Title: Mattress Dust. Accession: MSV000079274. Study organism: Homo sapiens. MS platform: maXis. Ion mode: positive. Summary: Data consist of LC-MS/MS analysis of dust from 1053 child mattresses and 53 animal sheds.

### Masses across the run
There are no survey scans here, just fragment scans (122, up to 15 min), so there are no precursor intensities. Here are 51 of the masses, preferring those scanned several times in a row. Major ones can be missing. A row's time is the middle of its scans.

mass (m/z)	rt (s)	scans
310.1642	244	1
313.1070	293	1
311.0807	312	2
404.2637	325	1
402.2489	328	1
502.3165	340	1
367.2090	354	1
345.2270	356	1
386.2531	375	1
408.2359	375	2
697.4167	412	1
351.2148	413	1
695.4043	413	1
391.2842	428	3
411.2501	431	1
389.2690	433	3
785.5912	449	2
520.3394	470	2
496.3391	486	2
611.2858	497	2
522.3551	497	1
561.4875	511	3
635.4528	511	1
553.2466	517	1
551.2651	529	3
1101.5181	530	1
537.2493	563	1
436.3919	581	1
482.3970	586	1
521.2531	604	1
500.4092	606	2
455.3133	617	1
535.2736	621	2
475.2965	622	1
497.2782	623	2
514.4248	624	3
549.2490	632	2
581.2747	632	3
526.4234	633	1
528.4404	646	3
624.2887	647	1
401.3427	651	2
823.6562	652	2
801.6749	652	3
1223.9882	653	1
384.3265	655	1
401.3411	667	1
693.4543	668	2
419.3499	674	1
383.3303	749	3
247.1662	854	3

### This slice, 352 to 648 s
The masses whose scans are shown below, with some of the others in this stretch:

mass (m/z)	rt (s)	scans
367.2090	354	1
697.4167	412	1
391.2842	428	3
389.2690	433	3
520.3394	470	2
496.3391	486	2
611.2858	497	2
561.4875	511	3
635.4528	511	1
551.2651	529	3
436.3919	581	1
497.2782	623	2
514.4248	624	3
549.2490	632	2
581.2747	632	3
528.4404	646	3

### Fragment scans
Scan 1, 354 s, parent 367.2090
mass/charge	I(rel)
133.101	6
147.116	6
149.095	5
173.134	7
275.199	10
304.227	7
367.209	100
Likely formula C18H32O6 ([M+Na]+, ion C18H32NaO6+). This ion alone may not settle the call.

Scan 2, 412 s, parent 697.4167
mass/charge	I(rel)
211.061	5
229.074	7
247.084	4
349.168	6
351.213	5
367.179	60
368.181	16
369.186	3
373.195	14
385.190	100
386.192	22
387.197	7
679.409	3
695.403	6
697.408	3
Tentative formulas, best first: C38H57N4O8+ 0.11. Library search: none.

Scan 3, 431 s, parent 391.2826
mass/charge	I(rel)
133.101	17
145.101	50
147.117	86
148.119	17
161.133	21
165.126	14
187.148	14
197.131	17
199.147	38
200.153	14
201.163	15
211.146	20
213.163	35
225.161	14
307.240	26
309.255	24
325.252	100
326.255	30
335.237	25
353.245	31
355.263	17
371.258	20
Neutral losses: 2 H2O to 355.263. [M+H]+ of C24H38O4; best candidate, uncertain: 12-Ketolithocholic acid, CC(CCC(=O)O)C1CCC2C3CCC4CC(O)CCC4(C)C3CC(=O)C12C. Class: Steroids and steroid derivatives.
Possible structures for C24H38O4 [M+H]+ (probability): 51% 12-Ketolithocholic acid, CC(CCC(=O)O)C1CCC2C3CCC4CC(O)CCC4(C)C3CC(=O)C12C; 4% 7beta-Hydroxy-12-oxo-5beta-cholan-24-oic Acid, CC(CCC(=O)O)C1CCC2C3C(O)CC4CCCCC4(C)C3CC(=O)C12C; 45% something else

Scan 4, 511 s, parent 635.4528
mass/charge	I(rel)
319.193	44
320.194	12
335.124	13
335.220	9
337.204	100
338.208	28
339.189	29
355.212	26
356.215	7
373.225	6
Ion formula probably C33H64NO10+. The selected precursor is its M+1 isotope peak.

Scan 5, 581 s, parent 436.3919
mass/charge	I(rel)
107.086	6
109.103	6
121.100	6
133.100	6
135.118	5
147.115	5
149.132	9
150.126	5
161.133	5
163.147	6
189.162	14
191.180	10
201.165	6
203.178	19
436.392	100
Low-mass fragments fit 135.118 C10H15+. Tentative formulas, best first: C31H50N+ 0.74. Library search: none.

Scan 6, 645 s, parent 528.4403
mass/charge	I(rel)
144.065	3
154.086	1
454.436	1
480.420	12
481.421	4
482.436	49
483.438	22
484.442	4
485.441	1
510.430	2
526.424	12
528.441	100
Neutral losses: CH2O2 to 482.436. Ion formula probably C34H58NO3+.

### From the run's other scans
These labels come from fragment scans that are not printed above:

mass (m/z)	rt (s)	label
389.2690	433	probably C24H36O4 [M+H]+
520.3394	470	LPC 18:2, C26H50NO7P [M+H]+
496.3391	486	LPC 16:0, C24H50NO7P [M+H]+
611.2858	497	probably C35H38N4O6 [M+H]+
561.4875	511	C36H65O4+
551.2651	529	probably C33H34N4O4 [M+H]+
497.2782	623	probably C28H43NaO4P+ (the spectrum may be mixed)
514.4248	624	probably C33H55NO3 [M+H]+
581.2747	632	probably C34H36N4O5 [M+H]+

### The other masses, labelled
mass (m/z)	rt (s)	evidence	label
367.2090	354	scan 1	probably C18H32O6 [M+Na]+
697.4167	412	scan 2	unassigned
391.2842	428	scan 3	tentatively 12-Ketolithocholic acid, C24H38O4 [M+H]+
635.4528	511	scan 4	perhaps an isotope peak of C33H64NO10+
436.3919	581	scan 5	unassigned
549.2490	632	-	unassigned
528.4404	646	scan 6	tentatively C34H58NO3+